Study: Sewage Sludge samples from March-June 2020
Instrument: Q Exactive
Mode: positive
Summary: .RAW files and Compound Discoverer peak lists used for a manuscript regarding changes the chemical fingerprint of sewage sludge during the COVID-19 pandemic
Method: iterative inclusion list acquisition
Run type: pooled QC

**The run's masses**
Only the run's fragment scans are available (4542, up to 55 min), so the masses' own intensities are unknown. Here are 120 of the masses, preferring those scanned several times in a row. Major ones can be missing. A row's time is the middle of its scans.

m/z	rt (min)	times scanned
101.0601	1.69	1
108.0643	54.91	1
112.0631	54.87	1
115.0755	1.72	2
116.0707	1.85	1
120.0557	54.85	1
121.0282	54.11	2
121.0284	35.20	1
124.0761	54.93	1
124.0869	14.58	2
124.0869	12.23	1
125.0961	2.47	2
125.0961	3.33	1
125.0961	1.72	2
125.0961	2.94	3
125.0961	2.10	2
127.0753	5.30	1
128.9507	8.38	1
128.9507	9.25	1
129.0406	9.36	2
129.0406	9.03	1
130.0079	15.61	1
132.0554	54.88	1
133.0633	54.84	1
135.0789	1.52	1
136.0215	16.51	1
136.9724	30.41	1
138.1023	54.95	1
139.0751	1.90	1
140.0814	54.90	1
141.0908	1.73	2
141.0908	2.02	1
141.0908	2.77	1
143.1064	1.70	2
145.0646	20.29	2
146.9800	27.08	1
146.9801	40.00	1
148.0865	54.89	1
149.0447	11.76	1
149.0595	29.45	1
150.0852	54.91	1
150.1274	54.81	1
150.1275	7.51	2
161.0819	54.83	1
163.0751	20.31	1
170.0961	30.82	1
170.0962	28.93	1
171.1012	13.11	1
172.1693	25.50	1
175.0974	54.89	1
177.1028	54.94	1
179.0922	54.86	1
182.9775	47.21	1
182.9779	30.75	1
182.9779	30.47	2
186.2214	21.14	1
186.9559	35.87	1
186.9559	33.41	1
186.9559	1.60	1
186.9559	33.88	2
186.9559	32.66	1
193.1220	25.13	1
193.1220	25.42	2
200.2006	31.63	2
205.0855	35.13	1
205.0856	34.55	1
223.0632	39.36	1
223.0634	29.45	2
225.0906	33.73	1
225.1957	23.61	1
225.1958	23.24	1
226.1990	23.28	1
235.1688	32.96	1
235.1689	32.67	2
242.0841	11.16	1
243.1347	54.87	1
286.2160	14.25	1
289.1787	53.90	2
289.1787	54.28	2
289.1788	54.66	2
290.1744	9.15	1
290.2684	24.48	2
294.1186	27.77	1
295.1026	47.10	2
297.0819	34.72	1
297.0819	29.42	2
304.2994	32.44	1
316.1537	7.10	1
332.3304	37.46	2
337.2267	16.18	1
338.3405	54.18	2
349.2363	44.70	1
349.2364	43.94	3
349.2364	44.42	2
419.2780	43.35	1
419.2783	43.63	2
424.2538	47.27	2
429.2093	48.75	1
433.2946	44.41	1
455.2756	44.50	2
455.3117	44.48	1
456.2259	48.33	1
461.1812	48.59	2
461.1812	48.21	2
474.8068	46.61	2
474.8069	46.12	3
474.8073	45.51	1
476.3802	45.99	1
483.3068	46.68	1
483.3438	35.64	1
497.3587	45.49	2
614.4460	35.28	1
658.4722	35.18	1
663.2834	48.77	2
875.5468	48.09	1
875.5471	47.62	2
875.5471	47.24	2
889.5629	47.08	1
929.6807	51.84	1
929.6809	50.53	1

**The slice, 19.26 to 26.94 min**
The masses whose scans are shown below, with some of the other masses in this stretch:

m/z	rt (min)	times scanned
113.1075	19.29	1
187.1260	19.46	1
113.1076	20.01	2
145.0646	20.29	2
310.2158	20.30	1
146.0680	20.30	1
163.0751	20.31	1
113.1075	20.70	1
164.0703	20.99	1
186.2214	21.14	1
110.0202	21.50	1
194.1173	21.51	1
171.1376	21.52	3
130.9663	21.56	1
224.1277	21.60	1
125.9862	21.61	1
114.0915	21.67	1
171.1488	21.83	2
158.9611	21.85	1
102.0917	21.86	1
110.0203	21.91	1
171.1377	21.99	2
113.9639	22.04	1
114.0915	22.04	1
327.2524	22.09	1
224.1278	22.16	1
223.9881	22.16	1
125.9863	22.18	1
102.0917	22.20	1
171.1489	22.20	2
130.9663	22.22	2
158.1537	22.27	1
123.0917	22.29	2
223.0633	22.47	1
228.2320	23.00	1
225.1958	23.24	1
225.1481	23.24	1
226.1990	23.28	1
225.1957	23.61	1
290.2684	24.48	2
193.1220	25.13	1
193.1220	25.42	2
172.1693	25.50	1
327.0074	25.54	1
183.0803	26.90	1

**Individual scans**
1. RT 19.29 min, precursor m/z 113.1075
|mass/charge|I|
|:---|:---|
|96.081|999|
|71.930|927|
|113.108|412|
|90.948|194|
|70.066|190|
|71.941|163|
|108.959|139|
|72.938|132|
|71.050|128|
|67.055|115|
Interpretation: Likely formula C6H12N2 ([M+H]+, ion C6H13N2+).

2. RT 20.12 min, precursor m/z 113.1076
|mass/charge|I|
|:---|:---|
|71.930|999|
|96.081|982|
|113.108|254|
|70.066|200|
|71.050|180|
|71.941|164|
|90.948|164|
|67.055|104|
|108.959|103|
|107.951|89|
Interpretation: Likely formula C6H12N2 ([M+H]+, ion C6H13N2+).

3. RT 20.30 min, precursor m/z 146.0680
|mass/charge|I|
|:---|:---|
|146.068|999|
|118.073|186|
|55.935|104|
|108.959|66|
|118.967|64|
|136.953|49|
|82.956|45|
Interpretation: Ion formula probably C10H9O+. The selected precursor is its M+1 isotope peak.

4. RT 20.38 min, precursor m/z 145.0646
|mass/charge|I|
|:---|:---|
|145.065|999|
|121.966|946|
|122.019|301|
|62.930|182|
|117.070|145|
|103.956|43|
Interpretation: The ion is C10H9O+. Some main peaks are unassigned, so the spectrum may be mixed.

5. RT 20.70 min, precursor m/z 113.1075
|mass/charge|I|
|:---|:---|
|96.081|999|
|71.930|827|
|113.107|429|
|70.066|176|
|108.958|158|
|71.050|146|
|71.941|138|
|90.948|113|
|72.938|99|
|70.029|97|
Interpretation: Likely formula C6H12N2 ([M+H]+, ion C6H13N2+).

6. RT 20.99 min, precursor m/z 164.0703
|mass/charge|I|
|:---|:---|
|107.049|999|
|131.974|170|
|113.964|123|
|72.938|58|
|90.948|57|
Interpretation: Ion formula probably C9H10NO2+. (p = 0.78).
Peaks:
107.049 = C7H7O+ (loss of C2H3NO)

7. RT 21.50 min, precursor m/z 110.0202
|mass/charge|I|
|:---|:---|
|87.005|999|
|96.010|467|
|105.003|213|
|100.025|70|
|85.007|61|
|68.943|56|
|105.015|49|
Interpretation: Likely inorganic or metal-containing ion. (p = 0.92)

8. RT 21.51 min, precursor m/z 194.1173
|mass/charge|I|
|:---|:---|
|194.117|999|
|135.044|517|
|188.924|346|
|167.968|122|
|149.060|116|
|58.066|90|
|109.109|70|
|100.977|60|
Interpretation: Tentatively (4-carboxyphenyl)methyl-trimethylazanium, C[N+](C)(C)Cc1ccc(C(=O)O)cc1 (C11H16NO2, [M]+). (p = 0.64).
Possible structures for C11H16NO2 [M]+ (probability):
(4-carboxyphenyl)methyl-trimethylazanium, C[N+](C)(C)Cc1ccc(C(=O)O)cc1: 64%
(3-carboxyphenyl)methyl-trimethylazanium, C[N+](C)(C)Cc1cccc(C(=O)O)c1: 3%
other: 33%
Peaks:
58.066 = C3H8N+
135.044 = C8H7O2+ (loss of C3H9N)
149.060 = C9H9O2+ (loss of C2H7N)
194.117 = precursor

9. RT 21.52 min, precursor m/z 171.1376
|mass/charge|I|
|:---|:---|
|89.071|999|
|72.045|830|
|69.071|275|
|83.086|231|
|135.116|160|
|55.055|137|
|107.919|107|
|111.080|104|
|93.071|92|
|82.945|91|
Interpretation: The ion is C10H19O2+. This scan alone may not settle the call.

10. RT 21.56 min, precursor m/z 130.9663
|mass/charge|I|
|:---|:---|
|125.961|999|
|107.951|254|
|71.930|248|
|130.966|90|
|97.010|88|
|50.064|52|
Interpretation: Likely inorganic or metal-containing ion. (p = 0.80)

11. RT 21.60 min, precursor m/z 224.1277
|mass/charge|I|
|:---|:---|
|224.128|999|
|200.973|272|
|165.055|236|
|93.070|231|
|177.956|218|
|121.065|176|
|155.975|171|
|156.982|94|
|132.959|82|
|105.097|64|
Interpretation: Ion formula probably C12H18NO3+.

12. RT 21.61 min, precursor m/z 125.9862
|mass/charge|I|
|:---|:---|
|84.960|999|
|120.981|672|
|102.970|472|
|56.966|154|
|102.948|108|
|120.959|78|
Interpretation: Likely inorganic or metal-containing ion. (p = 0.80)

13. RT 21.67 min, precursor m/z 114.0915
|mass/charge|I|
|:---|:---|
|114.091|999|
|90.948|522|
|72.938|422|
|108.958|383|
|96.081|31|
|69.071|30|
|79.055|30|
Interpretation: Ion formula probably C6H12NO+. Some main peaks are unassigned, so the spectrum may be mixed.

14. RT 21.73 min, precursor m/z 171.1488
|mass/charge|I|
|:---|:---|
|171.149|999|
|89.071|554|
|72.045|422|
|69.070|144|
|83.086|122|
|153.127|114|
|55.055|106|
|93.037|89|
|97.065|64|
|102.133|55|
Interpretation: Tentatively 3-Cyclohexyl-1,1-dimethylurea, CN(C)C(=O)NC1CCCCC1 (C9H18N2O, [M+H]+). (p = 0.59).
Possible structures for C9H18N2O [M+H]+ (probability):
3-Cyclohexyl-1,1-dimethylurea, CN(C)C(=O)NC1CCCCC1: 59%
other: 41%
Peaks:
55.055 = C4H7+
69.070 = C5H9+
72.045 = C3H6NO+ (loss of C6H13N)
83.086 = C6H11+ (loss of C3H8N2O)
89.071 = C3H9N2O+ (loss of C6H10)
97.065 = C6H9O+ (loss of C3H10N2)
171.149 = precursor

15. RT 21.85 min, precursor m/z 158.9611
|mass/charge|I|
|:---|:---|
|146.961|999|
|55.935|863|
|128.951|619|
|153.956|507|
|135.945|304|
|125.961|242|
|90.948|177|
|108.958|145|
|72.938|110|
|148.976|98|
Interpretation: Likely inorganic or metal-containing ion. (p = 0.80)

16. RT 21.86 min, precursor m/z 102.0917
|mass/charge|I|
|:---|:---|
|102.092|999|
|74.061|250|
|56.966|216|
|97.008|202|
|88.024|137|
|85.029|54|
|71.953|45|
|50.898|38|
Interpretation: The ion is C5H12NO+.

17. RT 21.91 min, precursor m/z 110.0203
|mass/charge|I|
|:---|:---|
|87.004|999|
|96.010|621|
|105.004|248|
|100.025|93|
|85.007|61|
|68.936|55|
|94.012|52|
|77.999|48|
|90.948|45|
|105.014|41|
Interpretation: Likely inorganic or metal-containing ion. (p = 0.92)

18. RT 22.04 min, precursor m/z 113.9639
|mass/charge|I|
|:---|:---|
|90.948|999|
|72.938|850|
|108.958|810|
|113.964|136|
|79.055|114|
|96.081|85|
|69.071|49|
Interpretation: Probably not a sample metabolite as such: iron adduct ion, FeC2H4NO+. (p = 0.97)

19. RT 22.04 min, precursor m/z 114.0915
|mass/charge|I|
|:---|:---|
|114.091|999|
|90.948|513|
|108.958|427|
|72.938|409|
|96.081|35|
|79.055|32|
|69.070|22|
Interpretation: Ion formula probably C6H12NO+. Some main peaks are unassigned, so the spectrum may be mixed.

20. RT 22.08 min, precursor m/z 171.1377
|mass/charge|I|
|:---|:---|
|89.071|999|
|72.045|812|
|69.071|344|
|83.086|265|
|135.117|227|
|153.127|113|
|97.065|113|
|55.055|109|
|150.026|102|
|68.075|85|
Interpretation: Likely formula C10H18O2 ([M+H]+, ion C10H19O2+).

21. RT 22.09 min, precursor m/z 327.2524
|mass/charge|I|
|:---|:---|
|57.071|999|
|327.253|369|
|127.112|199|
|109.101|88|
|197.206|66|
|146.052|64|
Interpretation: Ion formula probably C19H35O4+.
Peaks:
57.071 = C4H9+
109.101 = C8H13+
127.112 = C8H15O+
327.253 = precursor

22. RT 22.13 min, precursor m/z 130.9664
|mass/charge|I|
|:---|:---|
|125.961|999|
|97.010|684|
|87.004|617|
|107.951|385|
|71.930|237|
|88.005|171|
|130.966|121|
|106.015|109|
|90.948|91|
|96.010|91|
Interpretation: Probably not a sample metabolite as such: iron adduct ion, FeC2H5NO2+. (p = 0.97)

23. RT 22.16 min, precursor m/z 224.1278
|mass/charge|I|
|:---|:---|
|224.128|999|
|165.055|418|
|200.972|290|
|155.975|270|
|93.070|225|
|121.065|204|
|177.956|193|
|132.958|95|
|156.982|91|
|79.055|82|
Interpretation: Ion formula probably C12H18NO3+.

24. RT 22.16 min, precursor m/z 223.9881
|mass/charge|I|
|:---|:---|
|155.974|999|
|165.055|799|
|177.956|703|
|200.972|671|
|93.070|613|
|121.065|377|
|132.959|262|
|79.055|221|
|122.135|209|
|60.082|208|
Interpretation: Likely inorganic or metal-containing ion. This scan alone may not settle the call. (p = 0.78)

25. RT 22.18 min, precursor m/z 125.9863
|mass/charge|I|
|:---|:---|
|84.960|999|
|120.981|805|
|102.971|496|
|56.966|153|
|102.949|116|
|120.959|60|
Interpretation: Likely inorganic or metal-containing ion. (p = 0.80)

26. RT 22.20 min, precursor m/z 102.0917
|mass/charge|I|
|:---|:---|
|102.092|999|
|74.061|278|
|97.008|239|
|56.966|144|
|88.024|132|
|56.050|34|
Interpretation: The ion is C5H12NO+.

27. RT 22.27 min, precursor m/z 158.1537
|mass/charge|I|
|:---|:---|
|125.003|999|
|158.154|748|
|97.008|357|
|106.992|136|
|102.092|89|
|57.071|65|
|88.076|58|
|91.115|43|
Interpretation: Ion formula probably C9H20NO+. Some main peaks are unassigned, so the spectrum may be mixed.

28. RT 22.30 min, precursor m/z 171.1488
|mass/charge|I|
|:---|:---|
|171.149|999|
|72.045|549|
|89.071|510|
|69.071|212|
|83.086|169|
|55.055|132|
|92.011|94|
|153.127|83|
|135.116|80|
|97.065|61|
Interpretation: Tentatively 3-Cyclohexyl-1,1-dimethylurea, CN(C)C(=O)NC1CCCCC1 (C9H18N2O, [M+H]+). (p = 0.59).
Possible structures for C9H18N2O [M+H]+ (probability):
3-Cyclohexyl-1,1-dimethylurea, CN(C)C(=O)NC1CCCCC1: 59%
other: 41%
Peaks:
55.055 = C4H7+
69.071 = C5H9+
72.045 = C3H6NO+ (loss of C6H13N)
83.086 = C6H11+ (loss of C3H8N2O)
89.071 = C3H9N2O+ (loss of C6H10)
97.065 = C6H9O+ (loss of C3H10N2)
171.149 = precursor

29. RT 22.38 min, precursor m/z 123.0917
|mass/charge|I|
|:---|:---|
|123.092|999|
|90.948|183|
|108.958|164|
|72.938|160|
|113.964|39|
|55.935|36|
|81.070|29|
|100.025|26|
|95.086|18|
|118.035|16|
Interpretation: Ion formula probably C7H11N2+. The call may need more than this one scan.

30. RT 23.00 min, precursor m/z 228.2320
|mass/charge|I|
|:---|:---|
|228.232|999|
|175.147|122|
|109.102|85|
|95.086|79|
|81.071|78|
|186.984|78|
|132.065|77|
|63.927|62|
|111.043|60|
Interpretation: The ion is C14H30NO+. This scan alone may not settle the call.

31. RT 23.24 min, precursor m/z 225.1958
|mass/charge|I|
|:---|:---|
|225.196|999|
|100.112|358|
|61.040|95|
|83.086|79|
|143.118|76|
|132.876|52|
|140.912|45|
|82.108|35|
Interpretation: Best structure, with high confidence: Dicyclohexylurea, O=C(NC1CCCCC1)NC1CCCCC1 (C13H24N2O, [M+H]+). (p = 0.96). Class: Organic carbonic acids and derivatives.
Possible structures for C13H24N2O [M+H]+ (probability):
Dicyclohexylurea, O=C(NC1CCCCC1)NC1CCCCC1: 96%
other: 4%
Peaks:
83.086 = C6H11+ (*C1CCCCC1)
100.112 = C6H14N+ (*NC1CCCCC1)
143.118 = C7H15N2O+ (*NC(=O)NC1CCCCC1)
225.196 = precursor

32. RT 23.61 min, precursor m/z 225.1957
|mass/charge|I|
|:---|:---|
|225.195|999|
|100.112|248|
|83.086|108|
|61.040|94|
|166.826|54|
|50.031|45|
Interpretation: Best structure, with high confidence: Dicyclohexylurea, O=C(NC1CCCCC1)NC1CCCCC1 (C13H24N2O, [M+H]+). (p = 0.97). Class: Organic carbonic acids and derivatives.
Possible structures for C13H24N2O [M+H]+ (probability):
Dicyclohexylurea, O=C(NC1CCCCC1)NC1CCCCC1: 97%
other: 3%
Peaks:
83.086 = C6H11+ (*C1CCCCC1)
100.112 = C6H14N+ (*NC1CCCCC1)
225.195 = precursor

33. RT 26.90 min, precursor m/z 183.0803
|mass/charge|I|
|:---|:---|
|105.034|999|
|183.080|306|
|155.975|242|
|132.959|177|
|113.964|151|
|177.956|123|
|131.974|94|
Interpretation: Best structure, with high confidence: Benzophenone, O=C(c1ccccc1)c1ccccc1 (C13H10O, [M+H]+). (p = 0.93). Class: Benzene and substituted derivatives.
Possible structures for C13H10O [M+H]+ (probability):
Benzophenone, O=C(c1ccccc1)c1ccccc1: 93%
other: 7%
Peaks:
105.034 = C7H5O+ benzoyl
183.080 = precursor

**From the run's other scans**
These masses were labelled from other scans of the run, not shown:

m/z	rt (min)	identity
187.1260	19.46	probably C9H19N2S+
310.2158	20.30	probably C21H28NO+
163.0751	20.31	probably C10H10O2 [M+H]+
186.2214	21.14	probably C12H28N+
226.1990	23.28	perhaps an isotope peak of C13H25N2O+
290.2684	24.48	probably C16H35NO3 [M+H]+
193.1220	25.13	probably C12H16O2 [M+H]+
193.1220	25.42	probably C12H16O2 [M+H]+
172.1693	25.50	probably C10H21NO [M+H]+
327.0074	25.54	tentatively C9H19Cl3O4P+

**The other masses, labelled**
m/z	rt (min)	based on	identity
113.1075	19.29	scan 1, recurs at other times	probably C6H12N2 [M+H]+ (perhaps background, or a peak's tail)
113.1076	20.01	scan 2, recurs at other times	probably C6H12N2 [M+H]+ (perhaps background, or a peak's tail)
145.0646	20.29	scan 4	probably C10H9O+ (the spectrum may be mixed)
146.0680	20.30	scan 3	perhaps an isotope peak of C10H9O+
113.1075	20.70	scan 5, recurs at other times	probably C6H12N2 [M+H]+ (perhaps background, or a peak's tail)
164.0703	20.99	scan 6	tentatively C9H10NO2+
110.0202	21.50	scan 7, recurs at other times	probably an inorganic or metal-containing ion (perhaps background, or a peak's tail)
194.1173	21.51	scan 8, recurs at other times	tentatively (4-carboxyphenyl)methyl-trimethylazanium, C11H16NO2 [M]+, usually a lab contaminant (perhaps background, or a peak's tail)
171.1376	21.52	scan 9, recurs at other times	probably C10H19O2+ (perhaps background, or a peak's tail)
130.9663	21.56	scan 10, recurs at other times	probably an inorganic or metal-containing ion (perhaps background, or a peak's tail)
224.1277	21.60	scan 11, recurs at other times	tentatively C12H18NO3+ (perhaps background, or a peak's tail)
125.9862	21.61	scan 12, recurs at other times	probably an inorganic or metal-containing ion (perhaps background, or a peak's tail)
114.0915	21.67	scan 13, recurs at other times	tentatively C6H12NO+ (the spectrum may be mixed) (perhaps background, or a peak's tail)
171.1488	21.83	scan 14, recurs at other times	tentatively 3-Cyclohexyl-1,1-dimethylurea, C9H18N2O [M+H]+ (perhaps background, or a peak's tail)
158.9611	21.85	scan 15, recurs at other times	probably an inorganic or metal-containing ion (perhaps background, or a peak's tail)
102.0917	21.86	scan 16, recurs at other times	probably C5H12NO+ (perhaps background, or a peak's tail)
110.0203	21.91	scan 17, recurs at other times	probably an inorganic or metal-containing ion (perhaps background, or a peak's tail)
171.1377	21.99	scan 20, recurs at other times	probably C10H18O2 [M+H]+ (perhaps background, or a peak's tail)
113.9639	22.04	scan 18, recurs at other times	probably an iron adduct ion (perhaps background, or a peak's tail)
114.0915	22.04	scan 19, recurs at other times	tentatively C6H12NO+ (the spectrum may be mixed) (perhaps background, or a peak's tail)
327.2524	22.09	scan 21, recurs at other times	tentatively C19H35O4+ (perhaps background, or a peak's tail)
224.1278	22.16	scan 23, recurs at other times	tentatively C12H18NO3+ (perhaps background, or a peak's tail)
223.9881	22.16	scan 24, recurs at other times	probably an inorganic or metal-containing ion (perhaps background, or a peak's tail)
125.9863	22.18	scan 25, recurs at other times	probably an inorganic or metal-containing ion (perhaps background, or a peak's tail)
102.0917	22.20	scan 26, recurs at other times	probably C5H12NO+ (perhaps background, or a peak's tail)
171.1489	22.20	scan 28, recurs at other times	tentatively 3-Cyclohexyl-1,1-dimethylurea, C9H18N2O [M+H]+ (perhaps background, or a peak's tail)
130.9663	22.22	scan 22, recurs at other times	probably an iron adduct ion (perhaps background, or a peak's tail)
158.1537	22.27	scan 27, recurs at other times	tentatively C9H20NO+ (the spectrum may be mixed) (perhaps background, or a peak's tail)
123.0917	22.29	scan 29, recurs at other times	tentatively C7H11N2+ (perhaps background, or a peak's tail)
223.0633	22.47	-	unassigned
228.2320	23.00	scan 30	probably C14H30NO+
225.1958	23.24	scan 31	Dicyclohexylurea, C13H24N2O [M+H]+, usually a lab contaminant
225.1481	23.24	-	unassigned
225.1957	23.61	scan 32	Dicyclohexylurea, C13H24N2O [M+H]+, usually a lab contaminant
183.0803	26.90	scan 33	Benzophenone, C13H10O [M+H]+, usually a lab contaminant